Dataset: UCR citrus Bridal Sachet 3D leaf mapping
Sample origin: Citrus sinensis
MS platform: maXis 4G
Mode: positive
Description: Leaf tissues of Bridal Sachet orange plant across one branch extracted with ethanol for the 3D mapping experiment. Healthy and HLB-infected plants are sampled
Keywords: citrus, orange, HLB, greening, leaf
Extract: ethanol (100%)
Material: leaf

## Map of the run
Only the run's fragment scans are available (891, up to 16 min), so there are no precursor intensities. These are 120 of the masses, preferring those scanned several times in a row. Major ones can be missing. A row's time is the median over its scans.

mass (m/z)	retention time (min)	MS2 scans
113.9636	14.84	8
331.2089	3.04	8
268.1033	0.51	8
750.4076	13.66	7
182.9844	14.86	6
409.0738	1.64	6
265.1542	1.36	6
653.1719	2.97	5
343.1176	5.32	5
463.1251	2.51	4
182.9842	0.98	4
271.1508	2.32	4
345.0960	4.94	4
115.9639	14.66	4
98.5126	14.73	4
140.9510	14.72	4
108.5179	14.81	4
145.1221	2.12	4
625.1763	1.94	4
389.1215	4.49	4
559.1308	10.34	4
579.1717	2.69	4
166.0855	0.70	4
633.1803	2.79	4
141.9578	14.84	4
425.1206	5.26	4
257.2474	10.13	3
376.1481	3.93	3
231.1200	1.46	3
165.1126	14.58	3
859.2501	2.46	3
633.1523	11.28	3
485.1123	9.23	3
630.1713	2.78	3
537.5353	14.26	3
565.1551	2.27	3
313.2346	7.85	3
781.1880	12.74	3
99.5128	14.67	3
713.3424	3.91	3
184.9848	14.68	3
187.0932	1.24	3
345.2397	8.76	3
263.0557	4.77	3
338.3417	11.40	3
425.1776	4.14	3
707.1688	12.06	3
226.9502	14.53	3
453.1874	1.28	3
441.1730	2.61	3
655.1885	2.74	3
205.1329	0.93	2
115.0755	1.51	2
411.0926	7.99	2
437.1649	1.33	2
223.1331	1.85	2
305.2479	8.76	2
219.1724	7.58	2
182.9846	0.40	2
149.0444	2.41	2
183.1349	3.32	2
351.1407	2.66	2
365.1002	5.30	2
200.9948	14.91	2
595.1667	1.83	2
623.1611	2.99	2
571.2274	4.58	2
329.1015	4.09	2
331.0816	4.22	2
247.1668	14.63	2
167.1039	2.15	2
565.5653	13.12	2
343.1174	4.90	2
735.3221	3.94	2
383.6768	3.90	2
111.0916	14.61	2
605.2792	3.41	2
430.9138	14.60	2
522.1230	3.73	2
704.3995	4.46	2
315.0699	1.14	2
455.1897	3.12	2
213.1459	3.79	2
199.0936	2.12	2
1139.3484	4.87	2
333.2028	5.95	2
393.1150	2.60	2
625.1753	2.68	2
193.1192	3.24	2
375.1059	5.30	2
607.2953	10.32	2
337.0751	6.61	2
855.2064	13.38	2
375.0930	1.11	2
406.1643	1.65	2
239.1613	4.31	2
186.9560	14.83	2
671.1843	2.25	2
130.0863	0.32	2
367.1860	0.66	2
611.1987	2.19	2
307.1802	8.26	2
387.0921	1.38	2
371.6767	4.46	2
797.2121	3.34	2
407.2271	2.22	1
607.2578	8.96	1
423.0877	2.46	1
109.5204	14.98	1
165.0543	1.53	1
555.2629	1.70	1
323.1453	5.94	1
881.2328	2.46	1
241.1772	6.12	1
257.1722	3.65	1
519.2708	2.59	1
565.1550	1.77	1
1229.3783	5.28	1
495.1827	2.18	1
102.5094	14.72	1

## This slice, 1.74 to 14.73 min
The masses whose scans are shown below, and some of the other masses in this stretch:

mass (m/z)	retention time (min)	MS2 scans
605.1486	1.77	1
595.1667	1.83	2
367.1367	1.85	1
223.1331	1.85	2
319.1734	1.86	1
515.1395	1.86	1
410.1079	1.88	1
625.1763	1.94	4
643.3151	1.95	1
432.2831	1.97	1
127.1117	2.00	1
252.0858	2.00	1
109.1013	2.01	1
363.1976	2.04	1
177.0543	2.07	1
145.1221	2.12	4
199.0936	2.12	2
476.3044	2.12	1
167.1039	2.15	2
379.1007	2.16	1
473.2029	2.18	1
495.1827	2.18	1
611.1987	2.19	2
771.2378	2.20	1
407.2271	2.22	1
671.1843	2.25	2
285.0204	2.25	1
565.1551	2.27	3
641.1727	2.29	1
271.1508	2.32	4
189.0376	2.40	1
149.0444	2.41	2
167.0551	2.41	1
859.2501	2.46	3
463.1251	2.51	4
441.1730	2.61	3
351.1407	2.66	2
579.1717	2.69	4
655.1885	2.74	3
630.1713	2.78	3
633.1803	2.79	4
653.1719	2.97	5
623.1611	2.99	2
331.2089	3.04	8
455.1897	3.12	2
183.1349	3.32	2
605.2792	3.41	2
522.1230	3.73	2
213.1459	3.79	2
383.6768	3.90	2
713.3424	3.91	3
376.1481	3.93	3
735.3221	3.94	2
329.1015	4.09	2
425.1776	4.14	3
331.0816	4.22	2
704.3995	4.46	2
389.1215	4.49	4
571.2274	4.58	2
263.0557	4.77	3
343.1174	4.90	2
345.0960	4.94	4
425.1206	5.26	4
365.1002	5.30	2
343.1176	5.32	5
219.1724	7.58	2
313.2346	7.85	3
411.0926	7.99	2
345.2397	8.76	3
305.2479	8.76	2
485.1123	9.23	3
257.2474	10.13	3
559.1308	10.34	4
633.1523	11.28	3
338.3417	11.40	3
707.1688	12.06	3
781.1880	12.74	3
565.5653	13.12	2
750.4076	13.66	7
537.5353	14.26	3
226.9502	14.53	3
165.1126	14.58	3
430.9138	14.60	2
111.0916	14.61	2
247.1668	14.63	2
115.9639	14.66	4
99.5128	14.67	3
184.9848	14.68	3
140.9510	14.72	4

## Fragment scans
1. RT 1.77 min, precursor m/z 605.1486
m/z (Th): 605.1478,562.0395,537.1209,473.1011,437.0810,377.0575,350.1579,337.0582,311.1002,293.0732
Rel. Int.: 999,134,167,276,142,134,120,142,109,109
Ion C26H30NaO15+, likely [M+Na]+ of C26H30O15; structure open. Another ion of the same compound would help confirm this. Estimated probability 0.86.
Fragment ions:
- 605.1478: precursor
- 473.1011: C21H22NaO11+
- 377.0575: C10H17O15+
- 337.0582: C8H17O14+
- 311.1002: C20H16NaO2+
- 293.0732: C7H17O12+

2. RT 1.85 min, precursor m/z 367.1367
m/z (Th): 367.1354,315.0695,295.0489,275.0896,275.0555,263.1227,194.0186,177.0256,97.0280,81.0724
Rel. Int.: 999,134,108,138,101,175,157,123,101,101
Tentative composition C16H24NaO8+. This scan alone may not settle the call.

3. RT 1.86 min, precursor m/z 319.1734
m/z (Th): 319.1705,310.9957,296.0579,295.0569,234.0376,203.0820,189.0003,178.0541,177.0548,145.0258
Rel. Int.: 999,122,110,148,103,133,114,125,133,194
Tentative composition C13H28NaO7+. Another ion of the same compound would help confirm this.

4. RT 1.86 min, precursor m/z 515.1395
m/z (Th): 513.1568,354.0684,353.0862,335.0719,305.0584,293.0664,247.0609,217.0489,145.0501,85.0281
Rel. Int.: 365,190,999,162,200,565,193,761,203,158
Ion formula C22H27O14+; adduct and structure open. This scan alone may not settle the call. Estimated probability 0.91.
Fragment ions:
- 353.0862: C16H17O9+
- 335.0719: C16H15O8+
- 293.0664: C14H13O7+
- 247.0609: C13H11O5+
- 217.0489: C12H9O4+
- 145.0501: C6H9O4+
- 85.0281: C4H5O2+

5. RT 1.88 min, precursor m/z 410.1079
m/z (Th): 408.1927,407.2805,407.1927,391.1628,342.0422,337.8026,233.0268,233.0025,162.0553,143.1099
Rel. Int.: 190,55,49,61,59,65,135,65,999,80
Ion C18H20NO10+, likely [M+H]+ of C18H19NO10; structure open. This scan alone may not settle the call. Estimated probability 0.85.
Fragment ions:
- 342.0422: C13H12NO10+ loss of C5H8
- 233.0268: C8H9O8+
- 162.0553: C9H8NO2+

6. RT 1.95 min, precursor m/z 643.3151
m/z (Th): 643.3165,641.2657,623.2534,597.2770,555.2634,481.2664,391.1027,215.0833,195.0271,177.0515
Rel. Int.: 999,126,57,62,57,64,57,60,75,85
Ion formula C26H52NaO16+; adduct and structure open. Another ion of the same compound would help confirm this.

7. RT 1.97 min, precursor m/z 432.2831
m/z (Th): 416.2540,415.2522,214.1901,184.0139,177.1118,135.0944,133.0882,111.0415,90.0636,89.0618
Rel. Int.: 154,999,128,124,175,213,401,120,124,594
Tentative composition C18H42NO10+. This scan alone may not settle the call. Estimated probability 0.85.
Fragment ions:
- 415.2522: C18H39O10+ loss of NH3
- 177.1118: C8H17O4+

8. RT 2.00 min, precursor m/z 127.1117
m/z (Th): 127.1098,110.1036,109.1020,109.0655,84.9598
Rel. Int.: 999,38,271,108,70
Ion C8H15O+, likely [M+H]+ of C8H14O; structure open. Estimated probability 0.83.
Fragment ions:
- 127.1098: precursor
- 109.1020: C8H13+ loss of H2O
Structure candidates for C8H14O [M+H]+, most likely first:
- 7% 3-methyl-4-methylidenecyclohexan-1-ol, C=C1CCC(O)CC1C
- 5% 2,3,6-trimethyl-3,6-dihydro-2H-pyran, CC1C=CC(C)C(C)O1
- 5% 2-methyl-3-methylidenecyclohexan-1-ol, C=C1CCCC(O)C1C
- 4% 2,4,4-trimethylcyclopentan-1-one, CC1CC(C)(C)CC1=O
- 79% something else

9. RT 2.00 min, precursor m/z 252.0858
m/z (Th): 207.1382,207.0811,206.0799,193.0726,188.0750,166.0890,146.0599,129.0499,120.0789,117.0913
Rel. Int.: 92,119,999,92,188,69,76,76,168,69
Ion C12H14NO5+, likely [M+H]+ of C12H13NO5; structure open. This scan alone may not settle the call. Estimated probability 0.85.
Fragment ions:
- 206.0799: C11H12NO3+ loss of CH2O2
- 146.0599: C9H8NO+
- 120.0789: C8H10N+
Structure candidates for C12H13NO5 [M+H]+, most likely first:
- 28% n-carboxyacetyl-d-phenylalanine, O=C(O)CC(=O)NC(Cc1ccccc1)C(=O)O
- 4% 2-[(2-methoxy-2-oxoacetyl)amino]-3-phenylpropanoic acid, COC(=O)C(=O)NC(Cc1ccccc1)C(=O)O (in silico)
- 68% something else

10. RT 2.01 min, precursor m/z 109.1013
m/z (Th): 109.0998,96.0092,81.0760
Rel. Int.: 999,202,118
Tentative composition C8H13+. This scan alone may not settle the call.

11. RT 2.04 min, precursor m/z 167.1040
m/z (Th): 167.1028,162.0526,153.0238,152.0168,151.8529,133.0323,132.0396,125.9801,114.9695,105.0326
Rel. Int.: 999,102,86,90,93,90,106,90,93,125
Tentative composition C6H11N6+. This scan alone may not settle the call.

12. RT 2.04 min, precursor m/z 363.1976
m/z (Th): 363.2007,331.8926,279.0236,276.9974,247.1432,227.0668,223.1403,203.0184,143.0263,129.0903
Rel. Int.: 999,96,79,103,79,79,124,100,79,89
Ion formula C15H32NaO8+; adduct and structure open. Another ion of the same compound would help confirm this.

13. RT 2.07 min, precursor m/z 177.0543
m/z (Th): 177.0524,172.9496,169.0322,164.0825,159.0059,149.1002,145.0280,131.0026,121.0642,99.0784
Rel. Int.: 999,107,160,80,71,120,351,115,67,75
Tentative composition C10H9O3+.

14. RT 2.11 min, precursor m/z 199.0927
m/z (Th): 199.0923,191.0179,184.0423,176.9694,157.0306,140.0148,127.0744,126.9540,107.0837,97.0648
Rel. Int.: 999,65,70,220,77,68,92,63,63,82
Tentative composition C8H16NaO4+. Another ion of the same compound would help confirm this.

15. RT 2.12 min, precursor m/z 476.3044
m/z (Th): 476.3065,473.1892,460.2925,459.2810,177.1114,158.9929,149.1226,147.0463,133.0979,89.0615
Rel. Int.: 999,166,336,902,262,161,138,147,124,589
Tentative composition C20H46NO11+. This scan alone may not settle the call.

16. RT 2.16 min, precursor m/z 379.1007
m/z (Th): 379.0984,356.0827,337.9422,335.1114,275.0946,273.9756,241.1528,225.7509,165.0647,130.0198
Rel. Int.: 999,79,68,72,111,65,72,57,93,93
Tentative composition C16H20NaO9+. Another ion of the same compound would help confirm this.

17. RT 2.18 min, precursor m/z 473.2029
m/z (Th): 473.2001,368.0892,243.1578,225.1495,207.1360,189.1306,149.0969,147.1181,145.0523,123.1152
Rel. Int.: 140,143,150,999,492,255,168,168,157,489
Tentative composition C22H33O11+. Estimated probability 0.56.
Fragment ions:
- 473.2001: precursor
- 243.1578: C13H23O4+
- 225.1495: C13H21O3+
- 207.1360: C13H19O2+
- 149.0969: C10H13O+
- 123.1152: C9H15+

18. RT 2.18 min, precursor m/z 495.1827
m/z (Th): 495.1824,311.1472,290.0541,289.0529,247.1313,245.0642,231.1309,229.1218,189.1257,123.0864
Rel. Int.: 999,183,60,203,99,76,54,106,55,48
Tentative composition C24H31O11+. This scan alone may not settle the call. Estimated probability 0.82.
Fragment ions:
- 495.1824: precursor
- 311.1472: C16H23O6+
- 289.0529: C11H13O9+
- 247.1313: C15H19O3+
- 245.0642: C10H13O7+
- 229.1218: C15H17O2+
- 189.1257: C13H17O+

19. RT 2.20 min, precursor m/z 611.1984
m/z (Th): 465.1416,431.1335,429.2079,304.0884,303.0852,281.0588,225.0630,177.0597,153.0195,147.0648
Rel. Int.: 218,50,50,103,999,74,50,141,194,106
Tentatively Hesperidin, COc1ccc(C2CC(=O)c3c(O)cc(OC4OC(COC5OC(C)C(O)C(O)C5O)C(O)C(O)C4O)cc3O2)cc1O or a related isomer (C28H34O15, [M+H]+). Estimated probability 0.63. Class: Flavonoids.
Fragment ions:
- 465.1416: C22H25O11+
- 431.1335: C22H23O9+
- 303.0852: C16H15O6+
- 147.0648: C6H11O4+

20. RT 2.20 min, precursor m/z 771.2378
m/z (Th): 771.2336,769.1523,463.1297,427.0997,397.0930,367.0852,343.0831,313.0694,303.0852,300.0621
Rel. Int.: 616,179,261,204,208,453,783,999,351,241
Tentative composition C34H43O20+. Estimated probability 0.58.
Fragment ions:
- 771.2336: precursor
- 463.1297: C15H27O16+
- 427.0997: C22H19O9+
- 367.0852: C13H19O12+
- 313.0694: C17H13O6+
- 303.0852: C16H15O6+

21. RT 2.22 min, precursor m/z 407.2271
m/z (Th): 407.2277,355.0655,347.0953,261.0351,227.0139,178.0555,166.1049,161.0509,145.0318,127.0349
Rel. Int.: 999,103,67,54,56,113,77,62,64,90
Tentative composition C17H36NaO9+. Another ion of the same compound would help confirm this.

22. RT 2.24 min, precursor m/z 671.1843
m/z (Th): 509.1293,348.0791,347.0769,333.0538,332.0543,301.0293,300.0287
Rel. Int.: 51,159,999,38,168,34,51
Ion C29H35O18+, likely [M+H]+ of C29H34O18; structure open. Estimated probability 0.95. Class: Flavonoids.
Fragment ions:
- 509.1293: C23H25O13+
- 347.0769: C17H15O8+
Structure candidates for C29H34O18 [M+H]+, most likely first:
- 8% COc1cc(-c2oc3cc(O)c(OC)c(O)c3c(=O)c2OC2OC(COC3OC(CO)C(O)C(O)C3O)C(O)C(O)C2O)ccc1O
- 3% Limocitrin 3-O-sophoroside, COc1cc(-c2oc3c(OC)c(O)cc(O)c3c(=O)c2OC2OC(CO)C(O)C(O)C2OC2OC(CO)C(O)C(O)C2O)ccc1O
- 3% COc1cc(-c2oc3c(OC)c(O)cc(O)c3c(=O)c2OC2OC(COC3OC(CO)C(O)C(O)C3O)C(O)C(O)C2O)ccc1O (in silico)
- 86% something else

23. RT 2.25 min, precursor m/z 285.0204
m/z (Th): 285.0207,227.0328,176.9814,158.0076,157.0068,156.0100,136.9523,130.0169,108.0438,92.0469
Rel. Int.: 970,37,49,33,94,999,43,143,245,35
Likely Sulfachloropyridazine, Nc1ccc(S(=O)(=O)Nc2ccc(Cl)nn2)cc1 (C10H9ClN4O2S, [M+H]+). Estimated probability 0.88. Class: Benzene and substituted derivatives.
Fragment ions:
- 285.0207: precursor
- 156.0100: C6H6NO2S+ from *S(=O)(=O)c1ccc(N)cc1
- 130.0169: C4H5ClN3+ from *Nc1ccc(Cl)nn1
- 108.0438: C6H6NO+
Structure candidates for C10H9ClN4O2S [M+H]+, most likely first:
- 88% Sulfachloropyridazine, Nc1ccc(S(=O)(=O)Nc2ccc(Cl)nn2)cc1
- 4% Sulfaclozine, Nc1ccc(S(=O)(=O)Nc2cncc(Cl)n2)cc1
- 8% something else

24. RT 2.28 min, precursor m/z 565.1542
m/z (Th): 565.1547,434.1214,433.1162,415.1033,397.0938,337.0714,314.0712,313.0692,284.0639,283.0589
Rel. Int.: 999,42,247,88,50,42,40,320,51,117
Ion C26H29O14+, likely [M+H]+ of C26H28O14; structure open. Estimated probability 0.95.
Fragment ions:
- 565.1547: precursor
- 337.0714: C19H13O6+
- 313.0692: C17H13O6+
- 283.0589: C16H11O5+
Structure candidates for C26H28O14 [M+H]+, most likely first:
- 10% Isovitexin 2''-O-arabinoside, O=c1cc(-c2ccc(O)cc2)oc2cc(O)c(C3OC(CO)C(O)C(O)C3OC3OCC(O)C(O)C3O)c(O)c12
- 6% O=c1cc(-c2ccc(O)cc2)oc2c(C3OC(CO)C(O)C(O)C3OC3OCC(O)C(O)C3O)c(O)cc(O)c12
- 4% O=c1cc(-c2ccc(O)cc2)oc2c(C3OC(CO)C(O)C(O)C3OC3OC(CO)C(O)C3O)c(O)cc(O)c12
- 80% something else

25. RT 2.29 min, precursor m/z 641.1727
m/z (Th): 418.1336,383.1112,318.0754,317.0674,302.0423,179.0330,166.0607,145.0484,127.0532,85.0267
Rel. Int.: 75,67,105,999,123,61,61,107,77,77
Ion C28H33O17+, likely [M+H]+ of C28H32O17; structure open. Estimated probability 0.99.
Fragment ions:
- 383.1112: C21H19O7+
- 179.0330: C9H7O4+
- 145.0484: C6H9O4+
- 127.0532: C10H7+
- 85.0267: C4H5O2+
Structure candidates for C28H32O17 [M+H]+, most likely first:
- 7% Isorhamnetin 3-sophoroside, COc1cc(-c2oc3cc(O)cc(O)c3c(=O)c2OC2OC(CO)C(O)C(O)C2OC2OC(CO)C(O)C(O)C2O)ccc1O
- 6% RH-Mpap, COc1cc(O)c2c(=O)c(OC3OC(CO)C(O)C(O)C3OC3OC(CO)C(O)C(O)C3O)c(-c3ccc(O)c(O)c3)oc2c1
- 5% Isorhamnetin 3-gentiobioside, COc1cc(-c2oc3cc(O)cc(O)c3c(=O)c2OC2OC(COC3OC(CO)C(O)C(O)C3O)C(O)C(O)C2O)ccc1O
- 82% something else

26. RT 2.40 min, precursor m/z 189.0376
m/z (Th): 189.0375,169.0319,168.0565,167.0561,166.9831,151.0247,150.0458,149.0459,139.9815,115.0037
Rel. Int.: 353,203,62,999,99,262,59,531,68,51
Likely siloxane background ion. Estimated probability 0.95.

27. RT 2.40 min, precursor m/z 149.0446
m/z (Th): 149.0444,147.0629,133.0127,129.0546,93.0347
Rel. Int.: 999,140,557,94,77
Tentative composition C4H6N4NaO+. This scan alone may not settle the call. Estimated probability 0.89.

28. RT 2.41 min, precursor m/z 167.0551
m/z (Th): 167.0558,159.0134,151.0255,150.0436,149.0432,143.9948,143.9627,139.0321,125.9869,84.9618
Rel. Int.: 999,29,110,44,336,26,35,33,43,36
Ion C5H11O6+, likely [M+H]+ of C5H10O6; structure open. This scan alone may not settle the call. Estimated probability 0.78.
Fragment ions:
- 167.0558: precursor
- 149.0432: C5H9O5+ loss of H2O
Structure candidates for C5H10O6 [M+H]+, most likely first:
- 24% Xylonic acid, O=C(O)C(O)C(O)C(O)CO
- 5% Xylan,Birch, OC1OC(O)C(O)C(O)C1O
- 71% something else

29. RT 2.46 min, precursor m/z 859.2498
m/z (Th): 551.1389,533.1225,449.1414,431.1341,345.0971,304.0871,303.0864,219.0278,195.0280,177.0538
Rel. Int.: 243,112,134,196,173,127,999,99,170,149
Ion C37H47O23+, likely [M+H]+ of C37H46O23; structure open. Estimated probability 0.90. Class: Flavonoids.
Fragment ions:
- 449.1414: C22H25O10+
- 345.0971: C18H17O7+
- 303.0864: C16H15O6+
- 219.0278: C11H7O5+
- 195.0280: C9H7O5+
- 177.0538: C10H9O3+

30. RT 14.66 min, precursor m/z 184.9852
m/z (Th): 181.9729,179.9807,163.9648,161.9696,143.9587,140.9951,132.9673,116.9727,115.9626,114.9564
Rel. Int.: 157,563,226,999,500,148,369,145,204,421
Likely inorganic or metal-containing ion. Estimated probability 0.80.

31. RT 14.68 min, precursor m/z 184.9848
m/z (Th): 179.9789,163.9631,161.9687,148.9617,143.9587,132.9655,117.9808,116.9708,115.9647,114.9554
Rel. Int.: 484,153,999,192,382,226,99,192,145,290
Likely inorganic or metal-containing ion. Estimated probability 0.80.

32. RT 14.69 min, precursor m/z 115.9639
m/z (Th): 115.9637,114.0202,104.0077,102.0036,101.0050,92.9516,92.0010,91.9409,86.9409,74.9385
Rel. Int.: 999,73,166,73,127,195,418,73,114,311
Likely inorganic or metal-containing ion. This scan alone may not settle the call. Estimated probability 0.78.

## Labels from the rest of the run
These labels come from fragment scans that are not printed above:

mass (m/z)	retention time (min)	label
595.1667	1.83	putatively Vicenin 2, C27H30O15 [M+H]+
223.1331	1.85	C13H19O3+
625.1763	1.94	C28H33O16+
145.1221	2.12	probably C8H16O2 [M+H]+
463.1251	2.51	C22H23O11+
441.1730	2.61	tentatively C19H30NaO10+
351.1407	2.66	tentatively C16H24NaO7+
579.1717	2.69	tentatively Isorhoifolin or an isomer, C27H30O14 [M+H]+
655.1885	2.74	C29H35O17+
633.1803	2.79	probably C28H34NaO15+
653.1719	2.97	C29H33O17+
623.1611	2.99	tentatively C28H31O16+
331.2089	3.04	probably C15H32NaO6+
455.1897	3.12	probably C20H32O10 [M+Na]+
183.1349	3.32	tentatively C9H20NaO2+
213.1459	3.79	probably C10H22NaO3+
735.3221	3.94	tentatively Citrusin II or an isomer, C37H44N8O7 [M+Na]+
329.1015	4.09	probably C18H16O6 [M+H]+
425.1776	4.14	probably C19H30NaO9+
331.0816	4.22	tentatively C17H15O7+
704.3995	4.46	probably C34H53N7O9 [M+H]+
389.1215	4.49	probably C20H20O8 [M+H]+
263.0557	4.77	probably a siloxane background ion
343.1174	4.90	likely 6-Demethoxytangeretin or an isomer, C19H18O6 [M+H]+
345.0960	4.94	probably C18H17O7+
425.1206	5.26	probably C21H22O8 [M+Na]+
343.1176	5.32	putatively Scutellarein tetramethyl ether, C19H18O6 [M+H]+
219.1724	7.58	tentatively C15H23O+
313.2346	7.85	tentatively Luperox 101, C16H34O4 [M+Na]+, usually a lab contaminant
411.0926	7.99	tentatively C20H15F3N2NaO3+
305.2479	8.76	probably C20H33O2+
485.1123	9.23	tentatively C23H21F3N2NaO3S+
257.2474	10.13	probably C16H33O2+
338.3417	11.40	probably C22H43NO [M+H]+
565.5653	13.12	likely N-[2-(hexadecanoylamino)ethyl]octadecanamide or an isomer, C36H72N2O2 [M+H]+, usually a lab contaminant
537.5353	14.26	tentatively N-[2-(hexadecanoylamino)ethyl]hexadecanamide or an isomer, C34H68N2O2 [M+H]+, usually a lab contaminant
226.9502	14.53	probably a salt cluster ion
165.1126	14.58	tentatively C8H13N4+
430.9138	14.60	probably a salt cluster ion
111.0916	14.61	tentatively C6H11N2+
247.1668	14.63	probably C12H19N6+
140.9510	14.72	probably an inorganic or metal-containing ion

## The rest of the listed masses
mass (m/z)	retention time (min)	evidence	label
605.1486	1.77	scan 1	probably C26H30O15 [M+Na]+
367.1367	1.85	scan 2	tentatively C16H24NaO8+
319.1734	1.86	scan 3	tentatively C13H28NaO7+
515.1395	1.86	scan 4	probably C22H27O14+
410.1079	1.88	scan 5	probably C18H19NO10 [M+H]+
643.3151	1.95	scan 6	probably C26H52NaO16+
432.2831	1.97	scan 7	tentatively C18H42NO10+
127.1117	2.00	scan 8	probably C8H14O [M+H]+
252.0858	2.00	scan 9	probably C12H13NO5 [M+H]+
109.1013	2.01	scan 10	tentatively C8H13+
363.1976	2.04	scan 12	probably C15H32NaO8+
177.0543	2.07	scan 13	tentatively C10H9O3+
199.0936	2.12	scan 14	tentatively C8H16NaO4+
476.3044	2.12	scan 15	tentatively C20H46NO11+
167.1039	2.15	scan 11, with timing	tentatively C6H11N6+, though it may just be [M+Na]+ of the molecule that gives 145.1221 (C8H16O2)
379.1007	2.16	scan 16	tentatively C16H20NaO9+
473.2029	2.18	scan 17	tentatively C22H33O11+
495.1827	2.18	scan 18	tentatively C24H31O11+
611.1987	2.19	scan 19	tentatively Hesperidin or an isomer, C28H34O15 [M+H]+
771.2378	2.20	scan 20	tentatively C34H43O20+
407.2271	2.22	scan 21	tentatively C17H36NaO9+
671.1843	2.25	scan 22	probably C29H34O18 [M+H]+
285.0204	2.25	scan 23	likely Sulfachloropyridazine, C10H9ClN4O2S [M+H]+, often an added standard
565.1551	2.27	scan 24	probably C26H28O14 [M+H]+
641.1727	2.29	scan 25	probably C28H32O17 [M+H]+
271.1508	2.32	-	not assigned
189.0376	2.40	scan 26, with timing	probably [M+Na]+ of the molecule that gives 167.0551 (C5H10O6)
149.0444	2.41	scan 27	tentatively C4H6N4NaO+
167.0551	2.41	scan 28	probably C5H10O6 [M+H]+
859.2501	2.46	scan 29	probably C37H46O23 [M+H]+
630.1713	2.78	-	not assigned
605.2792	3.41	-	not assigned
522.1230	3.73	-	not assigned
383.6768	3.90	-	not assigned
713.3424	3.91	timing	probably [M+H]+ of the molecule that gives 735.3221 (tentatively Citrusin II or an isomer)
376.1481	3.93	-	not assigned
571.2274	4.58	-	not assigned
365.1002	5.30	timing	probably [M+Na]+ of the molecule that gives 343.1176 (putatively Scutellarein tetramethyl ether)
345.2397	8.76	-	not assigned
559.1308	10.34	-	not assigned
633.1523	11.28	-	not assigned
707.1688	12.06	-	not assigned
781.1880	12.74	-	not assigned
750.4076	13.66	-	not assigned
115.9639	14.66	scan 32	probably an inorganic or metal-containing ion
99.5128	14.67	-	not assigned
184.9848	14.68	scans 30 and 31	probably an inorganic or metal-containing ion

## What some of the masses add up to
- At 2.41 min, 2 masses probably come from one molecule, C5H10O6: 167.0551 [M+H]+ and 189.0376 [M+Na]+.
- At 3.94 min, 2 masses probably come from one molecule, tentatively Citrusin II or an isomer (C37H44N8O7): 735.3221 [M+Na]+ and 713.3424 [M+H]+.
- At 5.32 min, 2 masses probably come from one molecule, putatively Scutellarein tetramethyl ether (C19H18O6): 343.1176 [M+H]+ and 365.1002 [M+Na]+.